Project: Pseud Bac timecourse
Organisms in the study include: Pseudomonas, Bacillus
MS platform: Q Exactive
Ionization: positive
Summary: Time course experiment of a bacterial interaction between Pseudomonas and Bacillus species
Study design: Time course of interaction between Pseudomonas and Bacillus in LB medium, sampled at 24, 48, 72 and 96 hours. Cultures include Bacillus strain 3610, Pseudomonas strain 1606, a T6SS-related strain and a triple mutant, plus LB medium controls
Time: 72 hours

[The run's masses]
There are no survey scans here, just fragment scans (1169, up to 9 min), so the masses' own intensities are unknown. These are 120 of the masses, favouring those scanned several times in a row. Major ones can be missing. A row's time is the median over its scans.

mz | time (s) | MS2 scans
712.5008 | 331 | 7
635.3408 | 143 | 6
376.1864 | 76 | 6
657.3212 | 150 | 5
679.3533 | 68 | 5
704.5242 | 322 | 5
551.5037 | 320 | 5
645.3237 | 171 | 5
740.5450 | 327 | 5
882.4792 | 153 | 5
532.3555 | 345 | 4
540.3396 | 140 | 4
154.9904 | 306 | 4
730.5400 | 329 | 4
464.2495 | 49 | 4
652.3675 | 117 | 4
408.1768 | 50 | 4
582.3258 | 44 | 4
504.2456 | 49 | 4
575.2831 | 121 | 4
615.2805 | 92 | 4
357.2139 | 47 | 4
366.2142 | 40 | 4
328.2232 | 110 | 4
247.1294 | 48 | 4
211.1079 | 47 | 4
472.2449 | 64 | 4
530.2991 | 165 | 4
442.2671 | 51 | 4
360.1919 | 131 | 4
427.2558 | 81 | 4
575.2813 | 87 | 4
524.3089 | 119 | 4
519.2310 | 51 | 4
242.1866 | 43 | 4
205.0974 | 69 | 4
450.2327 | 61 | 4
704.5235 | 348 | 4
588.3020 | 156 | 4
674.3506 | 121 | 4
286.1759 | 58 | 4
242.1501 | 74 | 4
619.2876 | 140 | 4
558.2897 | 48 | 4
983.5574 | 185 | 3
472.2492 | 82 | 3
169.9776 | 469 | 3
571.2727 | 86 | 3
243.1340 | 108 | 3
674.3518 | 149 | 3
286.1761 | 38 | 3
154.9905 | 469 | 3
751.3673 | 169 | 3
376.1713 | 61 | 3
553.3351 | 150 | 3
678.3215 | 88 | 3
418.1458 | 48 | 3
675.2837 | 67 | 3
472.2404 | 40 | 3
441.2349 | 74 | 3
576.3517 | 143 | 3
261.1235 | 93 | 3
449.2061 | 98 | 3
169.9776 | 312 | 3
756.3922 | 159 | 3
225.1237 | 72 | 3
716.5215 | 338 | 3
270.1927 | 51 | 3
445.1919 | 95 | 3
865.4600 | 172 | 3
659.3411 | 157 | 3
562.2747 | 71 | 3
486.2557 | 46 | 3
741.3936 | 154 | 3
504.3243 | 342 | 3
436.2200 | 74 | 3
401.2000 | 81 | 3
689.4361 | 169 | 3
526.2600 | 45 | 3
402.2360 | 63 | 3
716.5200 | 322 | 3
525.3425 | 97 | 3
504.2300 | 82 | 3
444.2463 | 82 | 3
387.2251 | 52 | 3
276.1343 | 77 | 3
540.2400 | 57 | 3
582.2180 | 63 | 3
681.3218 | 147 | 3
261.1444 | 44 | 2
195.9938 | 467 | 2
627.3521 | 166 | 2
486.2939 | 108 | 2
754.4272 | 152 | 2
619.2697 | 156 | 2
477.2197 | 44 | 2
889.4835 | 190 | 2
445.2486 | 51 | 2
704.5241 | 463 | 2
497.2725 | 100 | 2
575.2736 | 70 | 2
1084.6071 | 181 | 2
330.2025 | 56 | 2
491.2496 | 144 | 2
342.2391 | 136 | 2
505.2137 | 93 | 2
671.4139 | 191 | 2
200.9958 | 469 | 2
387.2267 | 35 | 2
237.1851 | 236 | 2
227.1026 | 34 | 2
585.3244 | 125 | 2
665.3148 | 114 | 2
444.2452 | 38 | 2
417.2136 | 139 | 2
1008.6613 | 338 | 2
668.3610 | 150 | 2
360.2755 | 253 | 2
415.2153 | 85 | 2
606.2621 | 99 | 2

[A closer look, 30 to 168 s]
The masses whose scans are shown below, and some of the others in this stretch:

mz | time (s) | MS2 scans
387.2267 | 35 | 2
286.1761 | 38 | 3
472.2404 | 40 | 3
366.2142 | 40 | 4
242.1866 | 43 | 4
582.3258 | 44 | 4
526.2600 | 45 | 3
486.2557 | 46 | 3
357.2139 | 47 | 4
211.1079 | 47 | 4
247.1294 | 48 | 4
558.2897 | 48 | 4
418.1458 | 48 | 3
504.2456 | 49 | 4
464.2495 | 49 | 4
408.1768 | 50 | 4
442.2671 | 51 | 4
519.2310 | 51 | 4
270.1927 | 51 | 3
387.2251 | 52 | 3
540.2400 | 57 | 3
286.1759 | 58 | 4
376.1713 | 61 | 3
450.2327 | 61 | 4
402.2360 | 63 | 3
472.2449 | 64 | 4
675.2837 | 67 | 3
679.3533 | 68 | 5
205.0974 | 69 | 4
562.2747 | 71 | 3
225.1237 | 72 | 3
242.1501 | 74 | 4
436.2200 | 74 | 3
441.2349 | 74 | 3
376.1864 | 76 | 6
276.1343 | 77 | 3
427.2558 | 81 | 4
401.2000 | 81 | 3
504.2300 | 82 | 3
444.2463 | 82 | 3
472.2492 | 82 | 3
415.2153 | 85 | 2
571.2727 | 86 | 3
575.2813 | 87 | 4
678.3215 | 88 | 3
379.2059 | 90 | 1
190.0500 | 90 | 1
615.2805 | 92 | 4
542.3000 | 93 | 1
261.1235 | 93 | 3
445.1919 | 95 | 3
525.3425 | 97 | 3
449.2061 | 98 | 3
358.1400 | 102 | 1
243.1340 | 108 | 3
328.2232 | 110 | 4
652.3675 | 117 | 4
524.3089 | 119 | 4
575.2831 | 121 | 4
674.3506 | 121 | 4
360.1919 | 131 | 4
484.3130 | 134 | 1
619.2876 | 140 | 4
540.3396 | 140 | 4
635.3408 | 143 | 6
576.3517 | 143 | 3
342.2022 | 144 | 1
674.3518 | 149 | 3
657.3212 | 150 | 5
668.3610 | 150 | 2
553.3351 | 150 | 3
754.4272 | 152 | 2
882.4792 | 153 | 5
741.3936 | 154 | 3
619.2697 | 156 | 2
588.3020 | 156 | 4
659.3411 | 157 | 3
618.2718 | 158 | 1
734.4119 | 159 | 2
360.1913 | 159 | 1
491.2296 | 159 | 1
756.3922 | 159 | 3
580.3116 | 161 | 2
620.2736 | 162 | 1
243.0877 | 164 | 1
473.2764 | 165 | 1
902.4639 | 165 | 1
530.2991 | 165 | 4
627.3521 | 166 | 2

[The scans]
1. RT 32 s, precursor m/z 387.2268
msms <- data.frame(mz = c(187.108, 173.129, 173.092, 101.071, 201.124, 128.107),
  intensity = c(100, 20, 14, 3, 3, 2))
Ion formula probably C22H31N2O4+. (p = 0.60).
Peak formulas, by exact mass: 187.108 C8H15N2O3+; 173.129 C8H17N2O2+; 173.092 C7H13N2O3+

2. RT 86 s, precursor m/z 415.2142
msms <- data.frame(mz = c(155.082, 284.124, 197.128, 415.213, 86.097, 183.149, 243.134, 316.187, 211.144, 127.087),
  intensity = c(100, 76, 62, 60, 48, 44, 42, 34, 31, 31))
Fragments with one fitting formula: 86.097 C5H12N+. No formula scored well. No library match.

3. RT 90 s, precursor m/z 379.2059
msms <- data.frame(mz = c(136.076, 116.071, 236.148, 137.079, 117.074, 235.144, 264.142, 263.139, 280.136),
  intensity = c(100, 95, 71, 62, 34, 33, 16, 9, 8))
Tentatively Tyr-Val-Pro, CC(C)C(NC(=O)C(N)Cc1ccc(O)cc1)C(=O)N1CCCC1C(=O)O or a related isomer (C19H27N3O5, [M+H]+). (p = 0.52) Class: Carboxylic acids and derivatives. The selected precursor is its M+1 isotope peak.

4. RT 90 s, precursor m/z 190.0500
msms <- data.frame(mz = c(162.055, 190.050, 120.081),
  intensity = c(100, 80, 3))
[M+H]+ of C10H7NO3; best candidate, uncertain: Kynurenic acid, O=C(O)c1cc(=O)c2ccccc2[nH]1. (p = 0.61).
Structure candidates for C10H7NO3 [M+H]+, most likely first: Kynurenic acid, O=C(O)c1cc(=O)c2ccccc2[nH]1: 0.61; 8-hydroxy-2-quinolinecarboxylic acid, O=C(O)c1ccc2cccc(O)c2n1: 0.05; not listed: 0.34
Peak formulas, by exact mass: 190.050 C10H8NO3+ (precursor); 162.055 C9H8NO2+ (CO lost)

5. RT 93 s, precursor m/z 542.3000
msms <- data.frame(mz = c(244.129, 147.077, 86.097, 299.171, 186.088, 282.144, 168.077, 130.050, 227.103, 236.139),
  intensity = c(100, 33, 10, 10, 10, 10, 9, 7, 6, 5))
Fragments with one fitting formula: 147.077 C5H11N2O3+, 130.050 C5H8NO3+, 86.097 C5H12N+. No formula scored well. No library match.

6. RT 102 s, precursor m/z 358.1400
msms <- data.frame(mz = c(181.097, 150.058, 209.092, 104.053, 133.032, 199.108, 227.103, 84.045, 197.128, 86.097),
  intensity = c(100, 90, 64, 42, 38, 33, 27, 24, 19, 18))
Fragments with one fitting formula: 86.097 C5H12N+, 84.045 C4H6NO+. No formula scored well. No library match.

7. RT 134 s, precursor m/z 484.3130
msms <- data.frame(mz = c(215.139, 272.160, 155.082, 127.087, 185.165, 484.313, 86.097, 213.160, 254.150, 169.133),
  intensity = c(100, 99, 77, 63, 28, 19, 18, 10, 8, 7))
Tentatively CC(C)CC(NC(=O)C(N)C(C)C)C(=O)NCC(=O)N1CCCC1C(=O)NC(C(=O)O)C(C)C or a related isomer (C23H41N5O6, [M+H]+). (p = 0.51). Class: Polypeptides.
Structure candidates for C23H41N5O6 [M+H]+, most likely first: CC(C)CC(NC(=O)C(N)C(C)C)C(=O)NCC(=O)N1CCCC1C(=O)NC(C(=O)O)C(C)C: 0.20; CCC(C)C(NC(=O)C(N)C(C)C)C(=O)NCC(=O)N1CCCC1C(=O)NC(C(=O)O)C(C)C (in silico): 0.04; CCC(C)C(N)C(=O)NC(C(=O)NCC(=O)N1CCCC1C(=O)NC(C(=O)O)C(C)C)C(C)C (in silico): 0.03; not listed: 0.73
Peak formulas, by exact mass: 484.313 C23H42N5O6+ (precursor); 272.160 C12H22N3O4+; 254.150 C12H20N3O3+; 215.139 C10H19N2O3+; 213.160 C11H21N2O2+; 185.165 C10H21N2O+; 169.133 C9H17N2O+; 155.082 C7H11N2O2+; 127.087 C6H11N2O+; 86.097 C5H12N+

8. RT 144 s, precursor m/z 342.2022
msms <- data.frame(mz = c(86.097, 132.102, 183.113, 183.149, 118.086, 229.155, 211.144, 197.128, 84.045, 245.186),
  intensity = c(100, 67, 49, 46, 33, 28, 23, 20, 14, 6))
Likely formula C16H27N3O5 ([M+H]+, ion C16H28N3O5+). (p = 0.86).
Peak formulas, by exact mass: 245.186 C12H25N2O3+ (C4H3NO2 lost); 229.155 C11H21N2O3+; 211.144 C11H19N2O2+; 197.128 C10H17N2O2+; 183.149 C10H19N2O+; 183.113 C9H15N2O2+; 132.102 C6H14NO2+; 118.086 C5H12NO2+; 86.097 C5H12N+; 84.045 C4H6NO+

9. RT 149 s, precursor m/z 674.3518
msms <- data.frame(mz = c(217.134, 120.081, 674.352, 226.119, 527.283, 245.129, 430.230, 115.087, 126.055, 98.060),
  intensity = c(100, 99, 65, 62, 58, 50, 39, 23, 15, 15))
[M+H]+ of C32H47N7O9; probably CC(C)C(NC(=O)C(CO)NC(=O)C(CCC(N)=O)NC(=O)C1CCCN1C(=O)C1CCCN1C(=O)C(N)Cc1ccccc1)C(=O)O or a near isomer. (p = 0.75). Class: Polypeptides.
Peak formulas, by exact mass: 674.352 C32H48N7O9+ (precursor); 527.283 C23H39N6O8+; 430.230 C18H32N5O7+; 245.129 C14H17N2O2+; 226.119 C10H16N3O3+; 217.134 C13H17N2O+; 126.055 C6H8NO2+; 120.081 C8H10N+; 115.087 C5H11N2O+; 98.060 C5H8NO+

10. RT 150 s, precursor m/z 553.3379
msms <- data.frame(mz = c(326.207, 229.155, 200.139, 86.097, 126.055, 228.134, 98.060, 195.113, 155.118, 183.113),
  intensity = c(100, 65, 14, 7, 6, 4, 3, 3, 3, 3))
Tentatively CCC(C)C(NC(=O)C(N)CC(N)=O)C(=O)N1CCCC1C(=O)N1CCCC1C(=O)NC(CC(C)C)C(=O)O or a related isomer (C26H44N6O7, [M+H]+). (p = 0.53). Class: Polypeptides.
Peak formulas, by exact mass: 326.207 C16H28N3O4+; 229.155 C11H21N2O3+; 228.134 C10H18N3O3+; 200.139 C9H18N3O2+; 126.055 C6H8NO2+; 86.097 C5H12N+

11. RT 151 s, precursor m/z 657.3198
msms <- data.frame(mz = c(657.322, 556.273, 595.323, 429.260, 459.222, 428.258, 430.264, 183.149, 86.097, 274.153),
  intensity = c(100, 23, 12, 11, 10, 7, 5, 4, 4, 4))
Likely formula C30H46N6O9 ([M+Na]+, ion C30H46N6NaO9+). (p = 0.92). Class: Polypeptides. A better scan would help confirm this.
Structure candidates for C30H46N6O9 [M+Na]+, most likely first: CC(C)CC(NC(=O)C1CCCN1C(=O)C1CCC(=O)N1)C(=O)N1CCCC1C(=O)N1CCCC1C(=O)NC(C(=O)O)C(C)O (in silico): 0.11; CCC(C)C(NC(=O)C1CCCN1C(=O)C1CCC(=O)N1)C(=O)N1CCCC1C(=O)N1CCCC1C(=O)NC(C(=O)O)C(C)O (in silico): 0.07; not listed: 0.82
Peak formulas, by exact mass: 657.322 C30H46N6NaO9+ (precursor); 595.323 C29H44N6NaO6+ (CH2O3 lost); 556.273 C26H39N5NaO7+; 274.153 C13H21N3NaO2+; 183.149 C10H19N2O+; 86.097 C5H12N+

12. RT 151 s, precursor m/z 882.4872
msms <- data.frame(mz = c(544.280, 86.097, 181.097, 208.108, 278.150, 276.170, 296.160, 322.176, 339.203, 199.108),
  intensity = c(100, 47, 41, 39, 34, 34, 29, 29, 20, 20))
Fragments with one fitting formula: 86.097 C5H12N+. No formula scored well. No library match.

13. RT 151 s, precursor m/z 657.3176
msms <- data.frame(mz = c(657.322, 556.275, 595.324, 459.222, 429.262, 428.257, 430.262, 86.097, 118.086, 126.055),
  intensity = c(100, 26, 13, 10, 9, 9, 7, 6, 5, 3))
Fragments with one fitting formula: 118.086 C5H12NO2+, 86.097 C5H12N+. No formula scored well. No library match.

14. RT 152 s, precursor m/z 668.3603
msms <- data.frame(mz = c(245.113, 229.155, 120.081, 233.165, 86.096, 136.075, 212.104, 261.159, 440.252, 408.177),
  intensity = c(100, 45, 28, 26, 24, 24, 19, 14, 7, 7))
Likely formula C30H49N7O10 ([M+H]+, ion C30H50N7O10+). (p = 0.83). Class: Peptidomimetics. A better scan would help confirm this.
Peak formulas, by exact mass: 440.252 C20H34N5O6+; 408.177 C19H26N3O7+; 245.113 C10H17N2O5+; 233.165 C14H21N2O+; 229.155 C11H21N2O3+; 212.104 C9H14N3O3+; 136.075 C8H10NO+; 120.081 C8H10N+; 86.096 C5H12N+

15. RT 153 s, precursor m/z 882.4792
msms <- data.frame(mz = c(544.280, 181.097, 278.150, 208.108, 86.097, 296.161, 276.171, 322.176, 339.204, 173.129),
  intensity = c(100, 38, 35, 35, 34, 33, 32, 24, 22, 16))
Fragments with one fitting formula: 86.097 C5H12N+. No formula scored well. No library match.

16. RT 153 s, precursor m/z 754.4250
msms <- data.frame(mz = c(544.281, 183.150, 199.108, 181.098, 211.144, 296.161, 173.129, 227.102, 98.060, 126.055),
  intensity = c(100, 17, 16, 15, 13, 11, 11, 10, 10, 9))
Fragments with one fitting formula: 126.055 C6H8NO2+, 98.060 C5H8NO+. No formula scored well. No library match.

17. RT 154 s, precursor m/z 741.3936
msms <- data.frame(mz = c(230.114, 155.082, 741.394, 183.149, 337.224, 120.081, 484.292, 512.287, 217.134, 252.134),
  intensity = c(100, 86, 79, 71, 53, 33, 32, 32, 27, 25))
Likely formula C36H52N8O9 ([M+H]+, ion C36H53N8O9+). (p = 0.85).
Structure candidates for C36H52N8O9 [M+H]+, most likely first: CCC(C)C(NC(=O)C1CCCN1C(=O)CNC(=O)C1CCCN1C(=O)C(N)Cc1ccccc1)C(=O)N1CCCC1C(=O)NC(CC(N)=O)C(=O)O: 0.47; not listed: 0.53
Peak formulas, by exact mass: 741.394 C36H53N8O9+ (precursor); 252.134 C12H18N3O3+; 217.134 C13H17N2O+; 183.149 C10H19N2O+; 155.082 C7H11N2O2+; 120.081 C8H10N+

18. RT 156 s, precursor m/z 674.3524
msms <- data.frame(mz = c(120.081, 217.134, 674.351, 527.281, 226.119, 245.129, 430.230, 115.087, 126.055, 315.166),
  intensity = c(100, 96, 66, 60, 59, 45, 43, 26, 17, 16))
[M+H]+ of C32H47N7O9; probably CC(C)C(NC(=O)C(CO)NC(=O)C(CCC(N)=O)NC(=O)C1CCCN1C(=O)C1CCCN1C(=O)C(N)Cc1ccccc1)C(=O)O or a near isomer. (p = 0.74). Class: Polypeptides.
Peak formulas, by exact mass: 674.351 C32H48N7O9+ (precursor); 527.281 C23H39N6O8+; 430.230 C18H32N5O7+; 245.129 C14H17N2O2+; 226.119 C10H16N3O3+; 217.134 C13H17N2O+; 126.055 C6H8NO2+; 120.081 C8H10N+; 115.087 C5H11N2O+

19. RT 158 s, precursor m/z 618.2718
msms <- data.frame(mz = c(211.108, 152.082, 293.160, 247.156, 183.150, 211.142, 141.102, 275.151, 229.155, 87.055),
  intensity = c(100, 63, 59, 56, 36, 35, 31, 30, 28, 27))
Fragments with one fitting formula: 87.055 C3H7N2O+. No formula scored well. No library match.

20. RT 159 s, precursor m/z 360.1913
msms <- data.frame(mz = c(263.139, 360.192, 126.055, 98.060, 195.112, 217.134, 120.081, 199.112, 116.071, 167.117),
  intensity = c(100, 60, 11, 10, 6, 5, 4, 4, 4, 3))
Tentatively Pro-Pro-Phe, O=C(O)C(Cc1ccccc1)NC(=O)C1CCCN1C(=O)C1CCCN1 or a related isomer (C19H25N3O4, [M+H]+). (p = 0.53). Class: Polypeptides.
Structure candidates for C19H25N3O4 [M+H]+, most likely first: Pro-Pro-Phe, O=C(O)C(Cc1ccccc1)NC(=O)C1CCCN1C(=O)C1CCCN1: 0.34; Pro-Phe-Pro, O=C(NC(Cc1ccccc1)C(=O)N1CCCC1C(=O)O)C1CCCN1: 0.09; not listed: 0.57
Peak formulas, by exact mass: 360.192 C19H26N3O4+ (precursor); 263.139 C14H19N2O3+ (C5H7NO lost); 217.134 C13H17N2O+; 199.112 C14H15O+; 195.112 C10H15N2O2+; 126.055 C6H8NO2+; 120.081 C8H10N+; 98.060 C5H8NO+

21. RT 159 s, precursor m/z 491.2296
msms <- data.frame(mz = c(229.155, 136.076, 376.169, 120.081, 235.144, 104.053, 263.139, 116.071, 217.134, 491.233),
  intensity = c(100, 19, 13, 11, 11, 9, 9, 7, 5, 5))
Fragments with one fitting formula: 120.081 C8H10N+, 116.071 C5H10NO2+. Candidate ion formulas, none certain: C27H31N4O5+ 0.14. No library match.

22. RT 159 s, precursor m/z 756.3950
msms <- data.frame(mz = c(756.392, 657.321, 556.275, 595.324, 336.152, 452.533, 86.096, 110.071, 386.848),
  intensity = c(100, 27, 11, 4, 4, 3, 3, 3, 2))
Fragments with one fitting formula: 110.071 C5H8N3+, 86.096 C5H12N+. No formula scored well. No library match.

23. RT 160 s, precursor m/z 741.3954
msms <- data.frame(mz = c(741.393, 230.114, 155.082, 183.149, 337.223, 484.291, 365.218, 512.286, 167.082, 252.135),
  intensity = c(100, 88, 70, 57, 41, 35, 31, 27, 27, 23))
Ion formula probably C36H53N8O9+. (p = 0.55).
Structure candidates for C36H52N8O9 [M+H]+, most likely first: CCC(C)C(NC(=O)C1CCCN1C(=O)CNC(=O)C1CCCN1C(=O)C(N)Cc1ccccc1)C(=O)N1CCCC1C(=O)NC(CC(N)=O)C(=O)O: 0.30; not listed: 0.70
Peak formulas, by exact mass: 741.393 C36H53N8O9+ (precursor); 252.135 C12H18N3O3+; 230.114 C9H16N3O4+; 183.149 C10H19N2O+; 167.082 C8H11N2O2+; 155.082 C7H11N2O2+

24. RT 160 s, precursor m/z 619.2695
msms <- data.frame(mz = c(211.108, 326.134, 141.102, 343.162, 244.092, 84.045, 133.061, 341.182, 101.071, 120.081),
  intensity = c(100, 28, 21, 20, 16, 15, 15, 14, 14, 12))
Fragments with one fitting formula: 141.102 C7H13N2O+, 120.081 C8H10N+, 101.071 C4H9N2O+, 84.045 C4H6NO+. No formula scored well. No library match.

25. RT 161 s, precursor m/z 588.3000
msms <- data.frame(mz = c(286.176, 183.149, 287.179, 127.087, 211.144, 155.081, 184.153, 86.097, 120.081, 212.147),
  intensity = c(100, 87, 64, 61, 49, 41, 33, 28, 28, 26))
Likely formula C29H41N5O8 ([M+H]+, ion C29H42N5O8+). (p = 0.77).
Peak formulas, by exact mass: 287.179 C22H23+; 286.176 C13H24N3O4+; 211.144 C11H19N2O2+; 183.149 C10H19N2O+; 155.081 C7H11N2O2+; 127.087 C6H11N2O+; 120.081 C8H10N+; 86.097 C5H12N+

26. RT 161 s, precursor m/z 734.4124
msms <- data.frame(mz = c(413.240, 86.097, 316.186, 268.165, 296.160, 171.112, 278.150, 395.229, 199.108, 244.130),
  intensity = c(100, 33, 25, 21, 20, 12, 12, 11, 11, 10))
Ion formula probably C35H56N7O10+. (p = 0.55).
Peak formulas, by exact mass: 316.186 C14H26N3O5+; 296.160 C14H22N3O4+; 278.150 C14H20N3O3+; 268.165 C13H22N3O3+; 199.108 C9H15N2O3+; 171.112 C8H15N2O2+; 86.097 C5H12N+

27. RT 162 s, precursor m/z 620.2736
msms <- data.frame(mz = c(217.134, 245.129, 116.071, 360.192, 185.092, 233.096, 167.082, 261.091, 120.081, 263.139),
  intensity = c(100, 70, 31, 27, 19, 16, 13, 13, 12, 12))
Likely formula C29H41N5O8S ([M+H]+, ion C29H42N5O8S+). (p = 1.00).
Structure candidates for C29H41N5O8S [M+H]+, most likely first: CSCCC(NC(=O)C(N)CCC(=O)O)C(=O)N1CCCC1C(=O)NC(Cc1ccccc1)C(=O)N1CCCC1C(=O)O (in silico): 0.23; not listed: 0.77
Peak formulas, by exact mass: 263.139 C14H19N2O3+; 245.129 C14H17N2O2+; 217.134 C13H17N2O+; 185.092 C8H13N2O3+; 167.082 C8H11N2O2+; 120.081 C8H10N+; 116.071 C5H10NO2+

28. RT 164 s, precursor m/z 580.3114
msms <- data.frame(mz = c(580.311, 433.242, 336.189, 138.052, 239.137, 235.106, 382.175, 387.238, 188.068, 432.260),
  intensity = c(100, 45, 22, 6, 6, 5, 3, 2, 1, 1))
[M+Na]+ of C29H43N5O6; probably CC(C)C(N)C(=O)NC(C(=O)N1CCCC1C(=O)N1CCCC1C(=O)NC(Cc1ccccc1)C(=O)O)C(C)C or a near isomer. (p = 0.78). Class: Polypeptides.
Peak formulas, by exact mass: 580.311 C29H43N5NaO6+ (precursor); 433.242 C20H34N4NaO5+; 239.137 C10H20N2NaO3+; 235.106 C10H16N2NaO3+; 138.052 C5H9NNaO2+

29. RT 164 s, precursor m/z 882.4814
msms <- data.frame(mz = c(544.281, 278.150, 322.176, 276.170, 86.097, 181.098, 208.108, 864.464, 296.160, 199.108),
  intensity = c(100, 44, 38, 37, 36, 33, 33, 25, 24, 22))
Fragments with one fitting formula: 86.097 C5H12N+. No formula scored well. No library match.

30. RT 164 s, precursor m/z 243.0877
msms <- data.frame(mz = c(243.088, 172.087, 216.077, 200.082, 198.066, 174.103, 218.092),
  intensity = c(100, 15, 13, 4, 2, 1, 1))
[M+H]+ of C12H10N4O2: lumichrome, Cc1cc2nc3[nH]c(=O)[nH]c(=O)c3nc2cc1C. (p = 0.95). Class: Pteridines and derivatives.
Structure candidates for C12H10N4O2 [M+H]+, most likely first: lumichrome, Cc1cc2nc3[nH]c(=O)[nH]c(=O)c3nc2cc1C: 0.95; not listed: 0.05
Peak formulas, by exact mass: 243.088 C12H11N4O2+ (precursor); 216.077 C11H10N3O2+ (HCN lost); 200.082 C11H10N3O+ (HNCO lost); 198.066 C11H8N3O+ (CH3NO lost); 172.087 C10H10N3+ (C2HNO2 lost)

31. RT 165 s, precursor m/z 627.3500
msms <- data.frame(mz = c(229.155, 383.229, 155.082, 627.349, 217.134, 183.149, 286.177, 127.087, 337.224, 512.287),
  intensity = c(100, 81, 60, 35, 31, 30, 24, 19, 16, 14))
[M+H]+ of C32H46N6O7; probably Isoleucine, L-prolyl-phenylalanyl-prolylglycyl-prolyl-, CCC(C)C(NC(=O)C1CCCN1C(=O)CNC(=O)C1CCCN1C(=O)C(Cc1ccccc1)NC(=O)C1CCCN1)C(=O)O or a near isomer. (p = 0.72). Class: Polypeptides.
Peak formulas, by exact mass: 627.349 C32H47N6O7+ (precursor); 512.287 C27H38N5O5+; 383.229 C18H31N4O5+; 337.224 C17H29N4O3+; 286.177 C13H24N3O4+; 229.155 C11H21N2O3+; 217.134 C13H17N2O+; 183.149 C10H19N2O+; 155.082 C7H11N2O2+; 127.087 C6H11N2O+

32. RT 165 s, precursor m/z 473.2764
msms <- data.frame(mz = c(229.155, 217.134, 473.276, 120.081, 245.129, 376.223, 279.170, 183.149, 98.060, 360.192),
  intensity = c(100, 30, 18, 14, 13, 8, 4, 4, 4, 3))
Likely formula C25H36N4O5 ([M+H]+, ion C25H37N4O5+). (p = 0.98). Class: Polypeptides.
Structure candidates for C25H36N4O5 [M+H]+, most likely first: CCC(C)C(NC(=O)C1CCCN1C(=O)C(Cc1ccccc1)NC(=O)C1CCCN1)C(=O)O (in silico): 0.19; CC(C)CC(NC(=O)C1CCCN1C(=O)C(Cc1ccccc1)NC(=O)C1CCCN1)C(=O)O (in silico): 0.03; not listed: 0.78
Peak formulas, by exact mass: 473.276 C25H37N4O5+ (precursor); 376.223 C20H30N3O4+ (C5H7NO lost); 279.170 C15H23N2O3+; 245.129 C14H17N2O2+; 229.155 C11H21N2O3+; 217.134 C13H17N2O+; 120.081 C8H10N+

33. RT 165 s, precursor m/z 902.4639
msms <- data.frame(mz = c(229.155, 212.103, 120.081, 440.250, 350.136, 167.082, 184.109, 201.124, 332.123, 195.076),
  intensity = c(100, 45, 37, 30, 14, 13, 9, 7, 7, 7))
The ion is C42H64N9O13+. (p = 0.93).
Peak formulas, by exact mass: 229.155 C11H21N2O3+; 212.103 C9H14N3O3+; 201.124 C9H17N2O3+; 195.076 C9H11N2O3+; 184.109 C8H14N3O2+; 167.082 C8H11N2O2+; 120.081 C8H10N+

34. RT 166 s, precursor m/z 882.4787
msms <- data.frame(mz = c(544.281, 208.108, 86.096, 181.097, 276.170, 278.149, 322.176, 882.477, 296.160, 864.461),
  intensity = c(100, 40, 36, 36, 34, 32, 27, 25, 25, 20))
Fragments with one fitting formula: 86.096 C5H12N+. No formula scored well. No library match.

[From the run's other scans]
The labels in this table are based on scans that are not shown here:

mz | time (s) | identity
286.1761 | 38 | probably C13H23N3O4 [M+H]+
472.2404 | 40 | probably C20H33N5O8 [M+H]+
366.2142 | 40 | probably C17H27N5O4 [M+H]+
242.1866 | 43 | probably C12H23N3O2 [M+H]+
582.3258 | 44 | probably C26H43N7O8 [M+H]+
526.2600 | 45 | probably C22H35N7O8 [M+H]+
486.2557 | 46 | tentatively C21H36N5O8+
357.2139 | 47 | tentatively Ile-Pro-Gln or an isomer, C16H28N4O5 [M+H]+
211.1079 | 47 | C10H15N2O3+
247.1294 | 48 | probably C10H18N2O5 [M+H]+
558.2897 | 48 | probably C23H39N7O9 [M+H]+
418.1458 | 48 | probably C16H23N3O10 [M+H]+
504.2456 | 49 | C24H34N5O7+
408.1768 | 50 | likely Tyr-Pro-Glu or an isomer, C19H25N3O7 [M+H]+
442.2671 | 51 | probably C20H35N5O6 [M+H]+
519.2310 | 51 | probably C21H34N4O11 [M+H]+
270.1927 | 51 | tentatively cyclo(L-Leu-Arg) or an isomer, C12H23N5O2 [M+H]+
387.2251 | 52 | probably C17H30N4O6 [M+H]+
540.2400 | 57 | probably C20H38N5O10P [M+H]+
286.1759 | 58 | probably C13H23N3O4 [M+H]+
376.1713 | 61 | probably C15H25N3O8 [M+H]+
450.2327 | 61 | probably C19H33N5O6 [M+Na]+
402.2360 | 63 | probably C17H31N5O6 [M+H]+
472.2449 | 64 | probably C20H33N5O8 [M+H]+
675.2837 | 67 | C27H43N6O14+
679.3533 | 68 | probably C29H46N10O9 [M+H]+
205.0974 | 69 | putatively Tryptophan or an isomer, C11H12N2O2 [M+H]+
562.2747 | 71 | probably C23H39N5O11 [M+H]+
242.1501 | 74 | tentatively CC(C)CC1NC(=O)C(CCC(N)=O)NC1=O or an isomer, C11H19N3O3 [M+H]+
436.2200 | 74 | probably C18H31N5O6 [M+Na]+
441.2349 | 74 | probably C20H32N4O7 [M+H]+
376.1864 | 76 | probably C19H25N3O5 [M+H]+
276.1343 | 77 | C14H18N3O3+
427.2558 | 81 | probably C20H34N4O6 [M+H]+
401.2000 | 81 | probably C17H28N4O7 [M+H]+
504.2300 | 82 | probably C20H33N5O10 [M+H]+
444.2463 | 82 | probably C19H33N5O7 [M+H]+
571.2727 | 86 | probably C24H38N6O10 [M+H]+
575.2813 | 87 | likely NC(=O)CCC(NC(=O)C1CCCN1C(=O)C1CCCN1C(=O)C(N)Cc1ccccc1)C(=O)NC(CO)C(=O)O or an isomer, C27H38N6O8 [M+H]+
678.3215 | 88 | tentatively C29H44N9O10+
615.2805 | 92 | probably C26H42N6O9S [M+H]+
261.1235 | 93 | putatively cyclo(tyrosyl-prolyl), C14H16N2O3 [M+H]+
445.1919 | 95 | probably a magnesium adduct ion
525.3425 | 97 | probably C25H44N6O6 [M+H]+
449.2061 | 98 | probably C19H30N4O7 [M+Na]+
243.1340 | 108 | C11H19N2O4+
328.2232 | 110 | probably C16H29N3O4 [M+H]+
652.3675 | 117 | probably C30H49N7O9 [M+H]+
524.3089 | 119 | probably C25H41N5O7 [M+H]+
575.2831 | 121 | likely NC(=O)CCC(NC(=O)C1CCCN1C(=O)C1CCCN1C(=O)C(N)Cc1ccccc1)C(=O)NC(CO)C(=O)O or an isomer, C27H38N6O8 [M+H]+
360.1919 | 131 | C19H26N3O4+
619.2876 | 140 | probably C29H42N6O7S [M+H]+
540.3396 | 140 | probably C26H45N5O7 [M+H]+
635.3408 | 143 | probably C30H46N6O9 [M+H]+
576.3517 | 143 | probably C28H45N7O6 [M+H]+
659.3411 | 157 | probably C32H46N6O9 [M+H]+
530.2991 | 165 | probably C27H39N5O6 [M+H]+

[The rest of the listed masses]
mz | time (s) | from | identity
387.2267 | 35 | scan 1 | tentatively C22H31N2O4+
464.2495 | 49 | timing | probably [M+Na]+ of the molecule that gives 442.2671 (C20H35N5O6)
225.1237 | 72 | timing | probably [M+H-NH3]+ of the molecule that gives 242.1501 (tentatively CC(C)CC1NC(=O)C(CCC(N)=O)NC1=O or an isomer)
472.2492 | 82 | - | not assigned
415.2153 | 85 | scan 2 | not assigned
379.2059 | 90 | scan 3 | perhaps an isotope peak of C19H28N3O5+
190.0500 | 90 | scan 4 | tentatively Kynurenic acid, C10H7NO3 [M+H]+
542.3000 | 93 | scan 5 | not assigned
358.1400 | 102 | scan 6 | not assigned
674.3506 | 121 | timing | probably [M+Na]+ of the molecule that gives 652.3675 (C30H49N7O9)
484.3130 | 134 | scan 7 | tentatively CC(C)CC(NC(=O)C(N)C(C)C)C(=O)NCC(=O)N1CCCC1C(=O)NC(C(=O)O)C(C)C or an isomer, C23H41N5O6 [M+H]+
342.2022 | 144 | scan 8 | probably C16H27N3O5 [M+H]+
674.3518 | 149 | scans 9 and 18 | likely CC(C)C(NC(=O)C(CO)NC(=O)C(CCC(N)=O)NC(=O)C1CCCN1C(=O)C1CCCN1C(=O)C(N)Cc1ccccc1)C(=O)O or an isomer, C32H47N7O9 [M+H]+
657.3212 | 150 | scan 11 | probably C30H46N6O9 [M+Na]+
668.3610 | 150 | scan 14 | probably C30H49N7O10 [M+H]+
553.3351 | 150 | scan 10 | tentatively CCC(C)C(NC(=O)C(N)CC(N)=O)C(=O)N1CCCC1C(=O)N1CCCC1C(=O)NC(CC(C)C)C(=O)O or an isomer, C26H44N6O7 [M+H]+
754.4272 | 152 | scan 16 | not assigned
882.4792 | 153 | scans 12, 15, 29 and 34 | not assigned
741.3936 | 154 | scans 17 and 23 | probably C36H52N8O9 [M+H]+
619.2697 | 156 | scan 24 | not assigned
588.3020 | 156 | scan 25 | probably C29H41N5O8 [M+H]+
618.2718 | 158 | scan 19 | not assigned
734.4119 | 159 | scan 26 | tentatively C35H56N7O10+
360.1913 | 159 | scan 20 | tentatively Pro-Pro-Phe or an isomer, C19H25N3O4 [M+H]+
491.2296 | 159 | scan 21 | not assigned
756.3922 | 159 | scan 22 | not assigned
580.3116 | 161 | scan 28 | likely CC(C)C(N)C(=O)NC(C(=O)N1CCCC1C(=O)N1CCCC1C(=O)NC(Cc1ccccc1)C(=O)O)C(C)C or an isomer, C29H43N5O6 [M+Na]+
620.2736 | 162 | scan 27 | probably C29H41N5O8S [M+H]+
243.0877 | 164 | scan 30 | lumichrome, C12H10N4O2 [M+H]+
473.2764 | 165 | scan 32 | probably C25H36N4O5 [M+H]+
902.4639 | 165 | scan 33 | C42H64N9O13+
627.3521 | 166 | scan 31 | likely Isoleucine, L-prolyl-phenylalanyl-prolylglycyl-prolyl- or an isomer, C32H46N6O7 [M+H]+

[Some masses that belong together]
- At 51 s, 2 masses probably come from one molecule, C20H35N5O6: 442.2671 [M+H]+ and 464.2495 [M+Na]+.
- At 74 s, 2 masses probably come from one molecule, tentatively CC(C)CC1NC(=O)C(CCC(N)=O)NC1=O or an isomer (C11H19N3O3): 242.1501 [M+H]+ and 225.1237 [M+H-NH3]+.
- At 117 s, 2 masses probably come from one molecule, C30H49N7O9: 652.3675 [M+H]+ and 674.3506 [M+Na]+.